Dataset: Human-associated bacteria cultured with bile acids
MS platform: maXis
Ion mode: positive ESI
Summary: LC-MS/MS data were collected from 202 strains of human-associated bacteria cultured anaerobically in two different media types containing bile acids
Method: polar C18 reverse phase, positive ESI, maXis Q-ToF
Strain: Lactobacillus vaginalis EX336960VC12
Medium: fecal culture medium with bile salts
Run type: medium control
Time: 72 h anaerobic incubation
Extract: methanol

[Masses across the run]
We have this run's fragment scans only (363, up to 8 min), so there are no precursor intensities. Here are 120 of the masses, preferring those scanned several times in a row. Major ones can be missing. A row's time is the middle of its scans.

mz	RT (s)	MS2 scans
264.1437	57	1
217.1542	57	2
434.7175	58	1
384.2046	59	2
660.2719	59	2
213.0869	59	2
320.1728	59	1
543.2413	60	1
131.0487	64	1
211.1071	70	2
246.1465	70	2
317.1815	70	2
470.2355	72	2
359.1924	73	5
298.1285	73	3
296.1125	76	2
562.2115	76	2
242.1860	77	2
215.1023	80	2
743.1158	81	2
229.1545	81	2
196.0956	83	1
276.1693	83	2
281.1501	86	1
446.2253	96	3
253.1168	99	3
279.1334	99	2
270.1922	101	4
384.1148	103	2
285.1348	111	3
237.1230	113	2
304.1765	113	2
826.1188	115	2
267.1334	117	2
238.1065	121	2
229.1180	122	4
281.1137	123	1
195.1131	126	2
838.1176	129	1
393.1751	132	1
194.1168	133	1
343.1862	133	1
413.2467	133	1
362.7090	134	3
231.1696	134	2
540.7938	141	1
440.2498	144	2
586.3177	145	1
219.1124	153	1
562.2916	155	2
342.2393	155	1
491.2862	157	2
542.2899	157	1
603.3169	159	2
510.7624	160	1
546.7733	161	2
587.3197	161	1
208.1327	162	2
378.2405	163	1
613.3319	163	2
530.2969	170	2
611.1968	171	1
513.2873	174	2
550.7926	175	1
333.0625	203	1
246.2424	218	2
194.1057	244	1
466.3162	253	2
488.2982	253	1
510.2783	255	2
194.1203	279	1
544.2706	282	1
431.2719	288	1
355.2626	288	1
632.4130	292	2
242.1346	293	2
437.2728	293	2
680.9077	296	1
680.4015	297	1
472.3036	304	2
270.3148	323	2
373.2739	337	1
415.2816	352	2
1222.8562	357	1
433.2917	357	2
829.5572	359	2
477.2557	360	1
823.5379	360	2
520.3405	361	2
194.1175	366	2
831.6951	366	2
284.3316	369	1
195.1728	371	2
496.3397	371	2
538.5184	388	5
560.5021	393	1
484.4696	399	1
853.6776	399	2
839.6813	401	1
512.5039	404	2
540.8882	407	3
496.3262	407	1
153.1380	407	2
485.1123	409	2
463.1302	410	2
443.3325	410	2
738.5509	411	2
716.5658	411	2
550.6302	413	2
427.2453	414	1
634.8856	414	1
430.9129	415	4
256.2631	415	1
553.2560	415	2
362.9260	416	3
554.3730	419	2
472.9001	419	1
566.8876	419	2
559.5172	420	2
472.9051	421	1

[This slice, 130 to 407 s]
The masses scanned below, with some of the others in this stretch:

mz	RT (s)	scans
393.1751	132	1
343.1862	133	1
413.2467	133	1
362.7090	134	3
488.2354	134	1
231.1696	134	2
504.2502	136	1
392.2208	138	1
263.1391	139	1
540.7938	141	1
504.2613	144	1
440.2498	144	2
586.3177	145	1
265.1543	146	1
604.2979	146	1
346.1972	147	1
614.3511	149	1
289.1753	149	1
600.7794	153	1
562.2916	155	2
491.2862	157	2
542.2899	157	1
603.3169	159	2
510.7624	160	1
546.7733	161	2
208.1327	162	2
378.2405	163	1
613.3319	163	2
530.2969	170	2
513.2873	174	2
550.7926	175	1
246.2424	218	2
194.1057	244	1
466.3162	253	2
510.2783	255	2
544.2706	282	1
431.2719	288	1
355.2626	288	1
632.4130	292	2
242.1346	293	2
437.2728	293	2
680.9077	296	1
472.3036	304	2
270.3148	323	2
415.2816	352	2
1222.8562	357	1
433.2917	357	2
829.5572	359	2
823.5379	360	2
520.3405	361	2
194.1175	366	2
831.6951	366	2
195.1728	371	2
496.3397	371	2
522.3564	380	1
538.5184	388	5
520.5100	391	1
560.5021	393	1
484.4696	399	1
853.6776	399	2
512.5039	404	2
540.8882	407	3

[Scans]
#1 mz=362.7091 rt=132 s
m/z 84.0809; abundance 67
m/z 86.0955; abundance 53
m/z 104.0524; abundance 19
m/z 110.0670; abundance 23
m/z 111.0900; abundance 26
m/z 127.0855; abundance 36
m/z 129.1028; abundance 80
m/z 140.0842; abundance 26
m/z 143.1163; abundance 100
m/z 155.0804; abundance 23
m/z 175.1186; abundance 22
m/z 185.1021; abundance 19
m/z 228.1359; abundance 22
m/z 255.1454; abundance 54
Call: By mass alone: 129.1028 C6H13N2O+, 86.0955 C5H12N+, 84.0809 C5H10N+. Often a marker: 86.0955 (leucine or isoleucine immonium), 84.0809 (lysine or pipecolate immonium); isomers are possible.

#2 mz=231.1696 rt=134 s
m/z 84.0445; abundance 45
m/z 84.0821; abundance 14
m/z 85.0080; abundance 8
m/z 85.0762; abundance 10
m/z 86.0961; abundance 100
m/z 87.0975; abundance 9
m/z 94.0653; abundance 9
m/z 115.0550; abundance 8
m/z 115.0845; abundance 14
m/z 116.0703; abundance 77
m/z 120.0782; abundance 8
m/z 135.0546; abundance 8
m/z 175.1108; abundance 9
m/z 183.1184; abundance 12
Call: C11H23N2O3+; most likely C11H22N2O3 as [M+H]+. No structure assigned. A better scan would help confirm this.
Annotated peaks:
- m/z 84.0445 C4H6NO+
- m/z 85.0762 C4H9N2+
- m/z 86.0961 C5H12N+
- m/z 94.0653 C6H8N+
- m/z 115.0550 C9H7+
- m/z 116.0703 C5H10NO2+

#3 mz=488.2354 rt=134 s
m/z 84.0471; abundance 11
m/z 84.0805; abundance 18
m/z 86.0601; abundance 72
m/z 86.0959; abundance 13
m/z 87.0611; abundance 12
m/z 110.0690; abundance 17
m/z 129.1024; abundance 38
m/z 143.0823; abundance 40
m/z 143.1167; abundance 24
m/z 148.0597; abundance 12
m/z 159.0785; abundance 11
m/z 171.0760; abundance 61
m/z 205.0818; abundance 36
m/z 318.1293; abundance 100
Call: C20H34N5O9+; most likely C20H33N5O9 as [M+H]+. No structure assigned.
Annotated peaks:
- m/z 84.0805 C5H10N+
- m/z 86.0601 C4H8NO+
- m/z 86.0959 C5H12N+
- m/z 129.1024 C6H13N2O+
- m/z 143.0823 C6H11N2O2+
- m/z 148.0597 C5H10NO4+
- m/z 159.0785 C9H9N3+•
- m/z 171.0760 C7H11N2O3+
- m/z 205.0818 C7H13N2O5+
- m/z 318.1293 C12H20N3O7+
Structure candidates for C20H33N5O9 [M+H]+, most likely first:
- CC(C)CC(NC(=O)CN)C(=O)N1CC(O)CC1C(=O)NCC(=O)NC(CCC(=O)O)C(=O)O, p=0.25
- CCC(C)C(NC(=O)CN)C(=O)N1CC(O)CC1C(=O)NCC(=O)NC(CCC(=O)O)C(=O)O (in silico), p=0.03
- something else, p=0.72

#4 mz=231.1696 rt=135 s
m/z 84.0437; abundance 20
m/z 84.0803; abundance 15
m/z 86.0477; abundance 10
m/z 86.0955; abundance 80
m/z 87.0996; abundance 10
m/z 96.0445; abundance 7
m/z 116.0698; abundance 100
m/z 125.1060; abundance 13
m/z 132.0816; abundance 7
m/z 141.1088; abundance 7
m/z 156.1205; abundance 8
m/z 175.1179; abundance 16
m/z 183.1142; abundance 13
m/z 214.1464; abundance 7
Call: C11H23N2O3+; most likely C11H22N2O3 as [M+H]+. No structure assigned. Likely class: Carboxylic acids and derivatives.
Annotated peaks:
- m/z 84.0437 C4H6NO+
- m/z 84.0803 C5H10N+
- m/z 86.0955 C5H12N+
- m/z 96.0445 C5H6NO+
- m/z 116.0698 C5H10NO2+
- m/z 132.0816 C9H10N+

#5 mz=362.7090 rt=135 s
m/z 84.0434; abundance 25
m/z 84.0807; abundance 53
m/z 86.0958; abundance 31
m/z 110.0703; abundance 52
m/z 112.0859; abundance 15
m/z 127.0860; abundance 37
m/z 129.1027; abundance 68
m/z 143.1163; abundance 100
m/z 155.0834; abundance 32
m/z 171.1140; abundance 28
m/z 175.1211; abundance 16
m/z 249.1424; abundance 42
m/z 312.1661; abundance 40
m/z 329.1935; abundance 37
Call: By mass alone: 129.1027 C6H13N2O+, 110.0703 C5H8N3+, 86.0958 C5H12N+, 84.0807 C5H10N+. Often a marker: 110.0703 (histidine immonium), 86.0958 (leucine or isoleucine immonium), 84.0807 (lysine or pipecolate immonium); isomers are possible.

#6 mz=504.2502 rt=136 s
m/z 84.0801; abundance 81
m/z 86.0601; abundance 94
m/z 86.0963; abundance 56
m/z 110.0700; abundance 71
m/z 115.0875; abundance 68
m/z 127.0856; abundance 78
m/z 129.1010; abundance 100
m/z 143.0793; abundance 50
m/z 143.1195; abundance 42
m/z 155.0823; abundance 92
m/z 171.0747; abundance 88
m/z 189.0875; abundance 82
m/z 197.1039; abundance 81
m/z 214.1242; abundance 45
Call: By mass alone: 115.0875 C5H11N2O+, 86.0963 C5H12N+, 86.0601 C4H8NO+, 84.0801 C5H10N+. Often a marker: 86.0963 (leucine or isoleucine immonium), 84.0801 (lysine or pipecolate immonium); isomers are possible.

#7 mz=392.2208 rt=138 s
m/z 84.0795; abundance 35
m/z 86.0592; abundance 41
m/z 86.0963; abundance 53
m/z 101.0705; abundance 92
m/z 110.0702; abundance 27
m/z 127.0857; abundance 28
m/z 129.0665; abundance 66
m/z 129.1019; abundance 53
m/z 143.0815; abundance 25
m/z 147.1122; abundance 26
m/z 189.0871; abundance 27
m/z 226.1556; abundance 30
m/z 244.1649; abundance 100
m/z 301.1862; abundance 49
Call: By mass alone: 147.1122 C6H15N2O2+, 143.0815 C6H11N2O2+, 101.0705 C4H9N2O+, 86.0963 C5H12N+, 86.0592 C4H8NO+. Often a marker: 86.0963 (leucine or isoleucine immonium); isomers are possible.

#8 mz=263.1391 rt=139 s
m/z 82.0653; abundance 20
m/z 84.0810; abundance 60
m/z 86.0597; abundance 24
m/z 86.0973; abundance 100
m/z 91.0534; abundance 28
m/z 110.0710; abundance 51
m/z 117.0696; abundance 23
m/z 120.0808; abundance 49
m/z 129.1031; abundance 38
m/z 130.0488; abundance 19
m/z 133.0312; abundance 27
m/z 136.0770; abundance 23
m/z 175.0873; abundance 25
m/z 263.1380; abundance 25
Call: Tentative composition C14H19N2O3+.
Annotated peaks:
- m/z 82.0653 C5H8N+
- m/z 84.0810 C5H10N+
- m/z 86.0597 C4H8NO+
- m/z 86.0973 C5H12N+
- m/z 91.0534 C7H7+
- m/z 117.0696 C9H9+
- m/z 120.0808 C8H10N+
- m/z 129.1031 C6H13N2O+
- m/z 175.0873 C10H11N2O+ (loss of C4H8O2)
- m/z 263.1380 precursor

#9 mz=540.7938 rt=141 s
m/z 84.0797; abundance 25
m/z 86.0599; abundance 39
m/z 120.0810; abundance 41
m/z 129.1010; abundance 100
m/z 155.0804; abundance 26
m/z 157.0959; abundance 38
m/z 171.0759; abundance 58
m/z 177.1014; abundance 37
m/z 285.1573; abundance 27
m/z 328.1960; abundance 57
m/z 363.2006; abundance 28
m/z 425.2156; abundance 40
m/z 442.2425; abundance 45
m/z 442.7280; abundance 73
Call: By mass alone: 171.0759 C7H11N2O3+, 120.0810 C8H10N+, 86.0599 C4H8NO+. Often a marker: 120.0810 (phenylalanine immonium); isomers are possible.

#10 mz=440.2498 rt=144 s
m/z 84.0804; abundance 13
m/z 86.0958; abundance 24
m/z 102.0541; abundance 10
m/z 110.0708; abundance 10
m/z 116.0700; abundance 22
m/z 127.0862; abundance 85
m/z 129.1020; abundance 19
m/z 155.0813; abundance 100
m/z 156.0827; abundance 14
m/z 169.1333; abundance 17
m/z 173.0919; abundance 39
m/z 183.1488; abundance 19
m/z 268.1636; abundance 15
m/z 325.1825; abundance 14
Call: Tentatively CC(C)CC(NC(=O)C1CCCN1C(=O)CN)C(=O)NCC(=O)N1CCCC1C(=O)O or a related isomer (C20H33N5O6, [M+H]+). Likely class: Polypeptides.
Annotated peaks:
- m/z 84.0804 C5H10N+
- m/z 86.0958 C5H12N+
- m/z 102.0541 C4H8NO2+
- m/z 110.0708 C5H8N3+
- m/z 116.0700 C5H10NO2+
- m/z 127.0862 C6H11N2O+
- m/z 129.1020 C6H13N2O+
- m/z 155.0813 C7H11N2O2+
- m/z 169.1333 C9H17N2O+
- m/z 173.0919 C7H13N2O3+
- m/z 183.1488 C10H19N2O+
Structure candidates for C20H33N5O6 [M+H]+, most likely first:
- CC(C)CC(NC(=O)C1CCCN1C(=O)CN)C(=O)NCC(=O)N1CCCC1C(=O)O, p=0.39
- CCC(C)C(NC(=O)C1CCCN1C(=O)CN)C(=O)NCC(=O)N1CCCC1C(=O)O, p=0.15
- something else, p=0.46

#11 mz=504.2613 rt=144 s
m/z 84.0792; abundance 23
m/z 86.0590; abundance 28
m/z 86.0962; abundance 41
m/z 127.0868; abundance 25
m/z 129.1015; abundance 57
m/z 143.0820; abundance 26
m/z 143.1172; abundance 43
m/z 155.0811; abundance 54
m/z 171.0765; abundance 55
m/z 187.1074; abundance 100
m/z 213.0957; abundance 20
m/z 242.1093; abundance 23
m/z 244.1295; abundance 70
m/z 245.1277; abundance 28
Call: By mass alone: 127.0868 C6H11N2O+, 86.0962 C5H12N+. Often a marker: 86.0962 (leucine or isoleucine immonium); isomers are possible.

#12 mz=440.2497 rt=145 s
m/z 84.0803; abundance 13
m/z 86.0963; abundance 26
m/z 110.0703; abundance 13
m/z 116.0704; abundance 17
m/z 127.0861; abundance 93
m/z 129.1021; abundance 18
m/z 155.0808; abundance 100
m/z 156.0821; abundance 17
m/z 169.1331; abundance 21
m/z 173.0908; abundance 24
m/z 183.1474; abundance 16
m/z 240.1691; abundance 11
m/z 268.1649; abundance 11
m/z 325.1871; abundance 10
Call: Tentatively CC(C)CC(NC(=O)C1CCCN1C(=O)CN)C(=O)NCC(=O)N1CCCC1C(=O)O or a related isomer (C20H33N5O6, [M+H]+). Likely class: Polypeptides.
Annotated peaks:
- m/z 84.0803 C5H10N+
- m/z 86.0963 C5H12N+
- m/z 110.0703 C5H8N3+
- m/z 116.0704 C5H10NO2+
- m/z 127.0861 C6H11N2O+
- m/z 129.1021 C6H13N2O+
- m/z 155.0808 C7H11N2O2+
- m/z 169.1331 C9H17N2O+
- m/z 268.1649 C13H22N3O3+
- m/z 325.1871 C15H25N4O4+
Structure candidates for C20H33N5O6 [M+H]+, most likely first:
- CC(C)CC(NC(=O)C1CCCN1C(=O)CN)C(=O)NCC(=O)N1CCCC1C(=O)O, p=0.39
- CCC(C)C(NC(=O)C1CCCN1C(=O)CN)C(=O)NCC(=O)N1CCCC1C(=O)O, p=0.15
- something else, p=0.46

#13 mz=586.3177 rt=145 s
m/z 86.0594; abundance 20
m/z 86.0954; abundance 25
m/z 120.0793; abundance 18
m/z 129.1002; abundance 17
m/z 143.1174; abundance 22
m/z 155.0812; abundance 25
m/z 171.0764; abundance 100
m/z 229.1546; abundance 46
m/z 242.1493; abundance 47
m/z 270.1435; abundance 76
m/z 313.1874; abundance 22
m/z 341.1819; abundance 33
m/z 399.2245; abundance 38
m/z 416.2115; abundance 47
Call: C25H44N7O9+; most likely C25H43N7O9 as [M+H]+. No structure assigned.
Annotated peaks:
- m/z 86.0594 C4H8NO+
- m/z 86.0954 C5H12N+
- m/z 143.1174 C7H15N2O+
- m/z 155.0812 C7H11N2O2+
- m/z 171.0764 C7H11N2O3+
- m/z 229.1546 C11H21N2O3+
- m/z 242.1493 C11H20N3O3+
- m/z 399.2245 C18H31N4O6+

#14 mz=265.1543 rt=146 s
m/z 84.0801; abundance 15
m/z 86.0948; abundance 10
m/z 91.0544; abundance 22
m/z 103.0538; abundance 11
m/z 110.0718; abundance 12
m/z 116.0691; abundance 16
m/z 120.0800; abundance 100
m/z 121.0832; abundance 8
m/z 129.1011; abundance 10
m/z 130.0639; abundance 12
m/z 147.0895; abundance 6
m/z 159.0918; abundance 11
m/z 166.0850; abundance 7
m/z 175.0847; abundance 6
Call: C14H21N2O3+; most likely C14H20N2O3 as [M+H]+. No structure assigned. Likely class: Carboxylic acids and derivatives.
Annotated peaks:
- m/z 84.0801 C5H10N+
- m/z 91.0544 C7H7+
- m/z 103.0538 C8H7+
- m/z 120.0800 C8H10N+
- m/z 159.0918 C10H11N2+

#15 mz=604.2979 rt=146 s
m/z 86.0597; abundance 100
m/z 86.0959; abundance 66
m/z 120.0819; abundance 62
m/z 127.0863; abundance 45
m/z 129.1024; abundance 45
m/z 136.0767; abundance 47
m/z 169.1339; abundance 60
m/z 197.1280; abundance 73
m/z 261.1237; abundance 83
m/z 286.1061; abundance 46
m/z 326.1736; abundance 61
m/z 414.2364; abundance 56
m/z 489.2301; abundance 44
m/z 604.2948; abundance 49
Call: Tentative composition C29H42N5O9+.
Annotated peaks:
- m/z 86.0597 C4H8NO+
- m/z 86.0959 C5H12N+
- m/z 127.0863 C6H11N2O+
- m/z 129.1024 C6H13N2O+
- m/z 169.1339 C9H17N2O+
- m/z 197.1280 C10H17N2O2+
- m/z 261.1237 C14H17N2O3+
- m/z 604.2948 precursor
Structure candidates for C29H41N5O9 [M+H]+, most likely first:
- beta-casochemotide-1, CC(C)C(NC(=O)C1CCCN1C(=O)C(N)Cc1ccc(O)cc1)C(=O)NC(CCC(=O)O)C(=O)N1CCCC1C(=O)O, p=0.41
- something else, p=0.59

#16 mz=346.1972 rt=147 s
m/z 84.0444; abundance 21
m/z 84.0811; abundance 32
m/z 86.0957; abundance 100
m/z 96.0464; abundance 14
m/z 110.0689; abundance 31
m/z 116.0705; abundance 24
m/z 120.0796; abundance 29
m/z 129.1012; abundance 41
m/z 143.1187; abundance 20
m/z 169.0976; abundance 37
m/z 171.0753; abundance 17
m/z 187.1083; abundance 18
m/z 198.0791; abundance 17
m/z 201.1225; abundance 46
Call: Tentative composition C15H28N3O6+.
Annotated peaks:
- m/z 84.0444 C4H6NO+
- m/z 84.0811 C5H10N+
- m/z 86.0957 C5H12N+
- m/z 116.0705 C5H10NO2+
- m/z 129.1012 C6H13N2O+
- m/z 143.1187 C7H15N2O+
- m/z 169.0976 C8H13N2O2+
- m/z 187.1083 C8H15N2O3+
- m/z 198.0791 C12H10N2O+•
- m/z 201.1225 C9H17N2O3+
Structure candidates for C15H27N3O6 [M+H]+, most likely first:
- Leu-Asp-Val, CC(C)CC(N)C(=O)NC(CC(=O)O)C(=O)NC(C(=O)O)C(C)C, p=0.14
- Val-Asp-Ile, CCC(C)C(NC(=O)C(CC(=O)O)NC(=O)C(N)C(C)C)C(=O)O, p=0.06
- Ile-Asp-Val, CCC(C)C(N)C(=O)NC(CC(=O)O)C(=O)NC(C(=O)O)C(C)C, p=0.04
- something else, p=0.76

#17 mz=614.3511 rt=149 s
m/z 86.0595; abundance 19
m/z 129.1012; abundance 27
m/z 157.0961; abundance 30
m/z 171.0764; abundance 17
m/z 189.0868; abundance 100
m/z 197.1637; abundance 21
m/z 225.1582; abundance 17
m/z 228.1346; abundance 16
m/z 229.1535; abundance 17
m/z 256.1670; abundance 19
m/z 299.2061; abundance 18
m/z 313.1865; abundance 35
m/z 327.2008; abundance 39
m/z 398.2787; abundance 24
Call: C27H48N7O9+; most likely C27H47N7O9 as [M+H]+. No structure assigned.
Annotated peaks:
- m/z 86.0595 C4H8NO+
- m/z 171.0764 C7H11N2O3+
- m/z 189.0868 C7H13N2O4+
- m/z 225.1582 C10H19N5O+•
- m/z 228.1346 C10H18N3O3+

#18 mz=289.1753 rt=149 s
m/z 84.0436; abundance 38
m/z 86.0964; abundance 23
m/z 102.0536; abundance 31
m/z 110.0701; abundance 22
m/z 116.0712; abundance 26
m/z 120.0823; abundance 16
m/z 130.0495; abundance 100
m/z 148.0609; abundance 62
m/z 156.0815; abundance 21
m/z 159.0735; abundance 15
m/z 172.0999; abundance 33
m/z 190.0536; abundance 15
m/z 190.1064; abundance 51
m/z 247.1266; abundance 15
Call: Tentative composition C13H25N2O5+. Likely class: Carboxylic acids and derivatives.
Annotated peaks:
- m/z 84.0436 C4H6NO+
- m/z 86.0964 C5H12N+
- m/z 116.0712 C5H10NO2+
- m/z 130.0495 C5H8NO3+
- m/z 148.0609 C5H10NO4+
- m/z 156.0815 C11H10N+
- m/z 172.0999 C11H12N2+•
- m/z 190.1064 C8H16NO4+ (loss of C5H9NO)
Structure candidates for C13H24N2O5 [M+H]+, most likely first:
- 2-(8-aminooctanoylamino)pentanedioic acid, NCCCCCCCC(=O)NC(CCC(=O)O)C(=O)O, p=0.15
- something else, p=0.85

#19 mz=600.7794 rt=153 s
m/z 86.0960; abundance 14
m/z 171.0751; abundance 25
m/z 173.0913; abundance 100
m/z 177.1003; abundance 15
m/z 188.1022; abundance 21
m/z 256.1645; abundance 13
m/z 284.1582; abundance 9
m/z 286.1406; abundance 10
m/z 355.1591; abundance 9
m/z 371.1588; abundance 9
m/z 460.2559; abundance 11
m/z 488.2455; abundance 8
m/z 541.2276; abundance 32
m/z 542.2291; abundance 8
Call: By mass alone: 173.0913 C7H13N2O3+, 86.0960 C5H12N+.

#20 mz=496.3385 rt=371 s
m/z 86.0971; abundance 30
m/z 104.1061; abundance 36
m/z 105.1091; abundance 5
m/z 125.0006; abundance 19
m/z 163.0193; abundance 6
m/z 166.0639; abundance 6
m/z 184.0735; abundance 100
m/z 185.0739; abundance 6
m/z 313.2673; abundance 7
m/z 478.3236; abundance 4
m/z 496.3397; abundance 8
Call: Level 3: LPC 16:0 | C24H50NO7P | [M+H]+. The spectrum gives chain length, not branching or attachment site.
Annotated peaks:
- m/z 86.0971 C5H12N+
- m/z 104.1061 C5H14NO+
- m/z 125.0006 C2H6O4P+
- m/z 184.0735 C5H15NO4P+
- m/z 496.3397 precursor

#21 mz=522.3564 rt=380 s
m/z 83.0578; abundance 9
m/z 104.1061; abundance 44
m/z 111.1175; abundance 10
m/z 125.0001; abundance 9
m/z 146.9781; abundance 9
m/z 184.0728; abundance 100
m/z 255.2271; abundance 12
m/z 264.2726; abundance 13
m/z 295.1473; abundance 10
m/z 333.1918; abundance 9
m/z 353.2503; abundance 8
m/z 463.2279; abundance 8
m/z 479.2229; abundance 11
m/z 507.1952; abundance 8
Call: Composition C26H53NO7P+; not identified further. Likely class: Glycerophospholipids.
Annotated peaks:
- m/z 104.1061 C5H14NO+
- m/z 111.1175 C8H15+
- m/z 125.0001 C2H6O4P+
- m/z 184.0728 C5H15NO4P+

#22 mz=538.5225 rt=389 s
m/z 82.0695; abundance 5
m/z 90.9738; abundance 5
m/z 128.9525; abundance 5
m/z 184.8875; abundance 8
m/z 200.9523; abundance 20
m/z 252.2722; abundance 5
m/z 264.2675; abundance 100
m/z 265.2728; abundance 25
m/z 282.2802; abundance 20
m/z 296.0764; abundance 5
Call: ceramide; Cer 18:1;O2/16:0; C34H67NO3; [M+H]+.
Annotated peaks:
- m/z 264.2675 C18H34N+
- m/z 282.2802 C18H36NO+

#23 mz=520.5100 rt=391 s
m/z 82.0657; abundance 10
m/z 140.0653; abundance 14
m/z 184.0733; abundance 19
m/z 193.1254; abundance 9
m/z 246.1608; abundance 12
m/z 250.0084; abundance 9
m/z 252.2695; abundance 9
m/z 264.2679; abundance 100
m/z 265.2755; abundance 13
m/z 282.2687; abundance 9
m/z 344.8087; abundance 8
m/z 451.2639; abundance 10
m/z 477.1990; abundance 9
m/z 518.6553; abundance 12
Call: ceramide; Cer 18:1;O2/16:0; C34H67NO3; [M+H-H2O]+.
Annotated peaks:
- m/z 82.0657 C5H8N+
- m/z 252.2695 C17H34N+
- m/z 264.2679 C18H34N+

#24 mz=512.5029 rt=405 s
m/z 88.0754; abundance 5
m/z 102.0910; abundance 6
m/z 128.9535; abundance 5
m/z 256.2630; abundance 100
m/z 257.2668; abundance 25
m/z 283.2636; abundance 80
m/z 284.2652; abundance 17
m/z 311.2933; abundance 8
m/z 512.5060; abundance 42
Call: Composition C32H66NO3+; not identified further.
Annotated peaks:
- m/z 88.0754 C4H10NO+
- m/z 102.0910 C5H12NO+
- m/z 256.2630 C16H34NO+
- m/z 283.2636 C18H35O2+
- m/z 311.2933 C20H39O2+
- m/z 512.5060 precursor

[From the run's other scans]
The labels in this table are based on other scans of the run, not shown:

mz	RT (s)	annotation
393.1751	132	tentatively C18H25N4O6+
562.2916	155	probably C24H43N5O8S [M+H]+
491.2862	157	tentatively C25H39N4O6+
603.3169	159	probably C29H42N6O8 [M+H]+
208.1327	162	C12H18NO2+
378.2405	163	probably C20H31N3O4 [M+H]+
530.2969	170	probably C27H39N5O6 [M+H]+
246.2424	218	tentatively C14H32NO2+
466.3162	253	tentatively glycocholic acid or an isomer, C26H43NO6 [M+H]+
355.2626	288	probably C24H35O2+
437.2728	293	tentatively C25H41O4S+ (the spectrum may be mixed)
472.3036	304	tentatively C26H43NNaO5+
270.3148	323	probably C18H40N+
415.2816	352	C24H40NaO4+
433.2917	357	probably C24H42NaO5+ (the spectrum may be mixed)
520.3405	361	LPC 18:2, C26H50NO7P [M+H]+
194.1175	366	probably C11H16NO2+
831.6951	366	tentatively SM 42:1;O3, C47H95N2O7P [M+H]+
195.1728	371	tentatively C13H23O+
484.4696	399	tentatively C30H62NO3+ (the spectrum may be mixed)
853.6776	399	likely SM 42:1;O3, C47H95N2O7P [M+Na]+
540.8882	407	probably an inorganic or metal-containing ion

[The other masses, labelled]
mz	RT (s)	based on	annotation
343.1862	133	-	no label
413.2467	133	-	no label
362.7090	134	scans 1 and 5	no label
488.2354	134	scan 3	probably C20H33N5O9 [M+H]+
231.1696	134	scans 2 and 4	probably C11H22N2O3 [M+H]+
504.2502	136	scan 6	no label
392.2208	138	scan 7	no label
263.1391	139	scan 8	tentatively C14H19N2O3+
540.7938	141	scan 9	no label
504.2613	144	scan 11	no label
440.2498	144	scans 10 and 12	tentatively CC(C)CC(NC(=O)C1CCCN1C(=O)CN)C(=O)NCC(=O)N1CCCC1C(=O)O or an isomer, C20H33N5O6 [M+H]+
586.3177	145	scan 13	probably C25H43N7O9 [M+H]+
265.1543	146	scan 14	probably C14H20N2O3 [M+H]+
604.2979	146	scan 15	tentatively C29H42N5O9+
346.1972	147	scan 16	tentatively C15H28N3O6+
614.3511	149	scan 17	probably C27H47N7O9 [M+H]+
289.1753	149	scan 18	tentatively C13H25N2O5+
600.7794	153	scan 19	no label
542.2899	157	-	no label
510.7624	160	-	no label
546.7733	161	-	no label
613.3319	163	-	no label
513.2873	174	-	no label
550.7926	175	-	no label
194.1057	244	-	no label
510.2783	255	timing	probably [M+2Na-H]+ of the molecule that gives 466.3162 (tentatively glycocholic acid or an isomer)
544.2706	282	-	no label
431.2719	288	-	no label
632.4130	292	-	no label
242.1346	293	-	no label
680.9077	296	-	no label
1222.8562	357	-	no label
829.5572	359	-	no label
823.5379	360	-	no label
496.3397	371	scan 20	LPC 16:0, C24H50NO7P [M+H]+
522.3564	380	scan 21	C26H53NO7P+
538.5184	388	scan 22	Cer 18:1;O2/16:0, C34H67NO3 [M+H]+
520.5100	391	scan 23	Cer 18:1;O2/16:0, C34H67NO3 [M+H-H2O]+
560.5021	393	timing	probably [M+Na]+ of the molecule that gives 538.5184 (Cer 18:1;O2/16:0)
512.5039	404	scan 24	C32H66NO3+

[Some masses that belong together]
- At 253 s, 2 masses probably come from one molecule, tentatively glycocholic acid or an isomer (C26H43NO6): 466.3162 [M+H]+ and 510.2783 [M+2Na-H]+.
- At 388 s, 2 masses probably come from one molecule, Cer 18:1;O2/16:0 (C34H67NO3): 538.5184 [M+H]+ and 560.5021 [M+Na]+.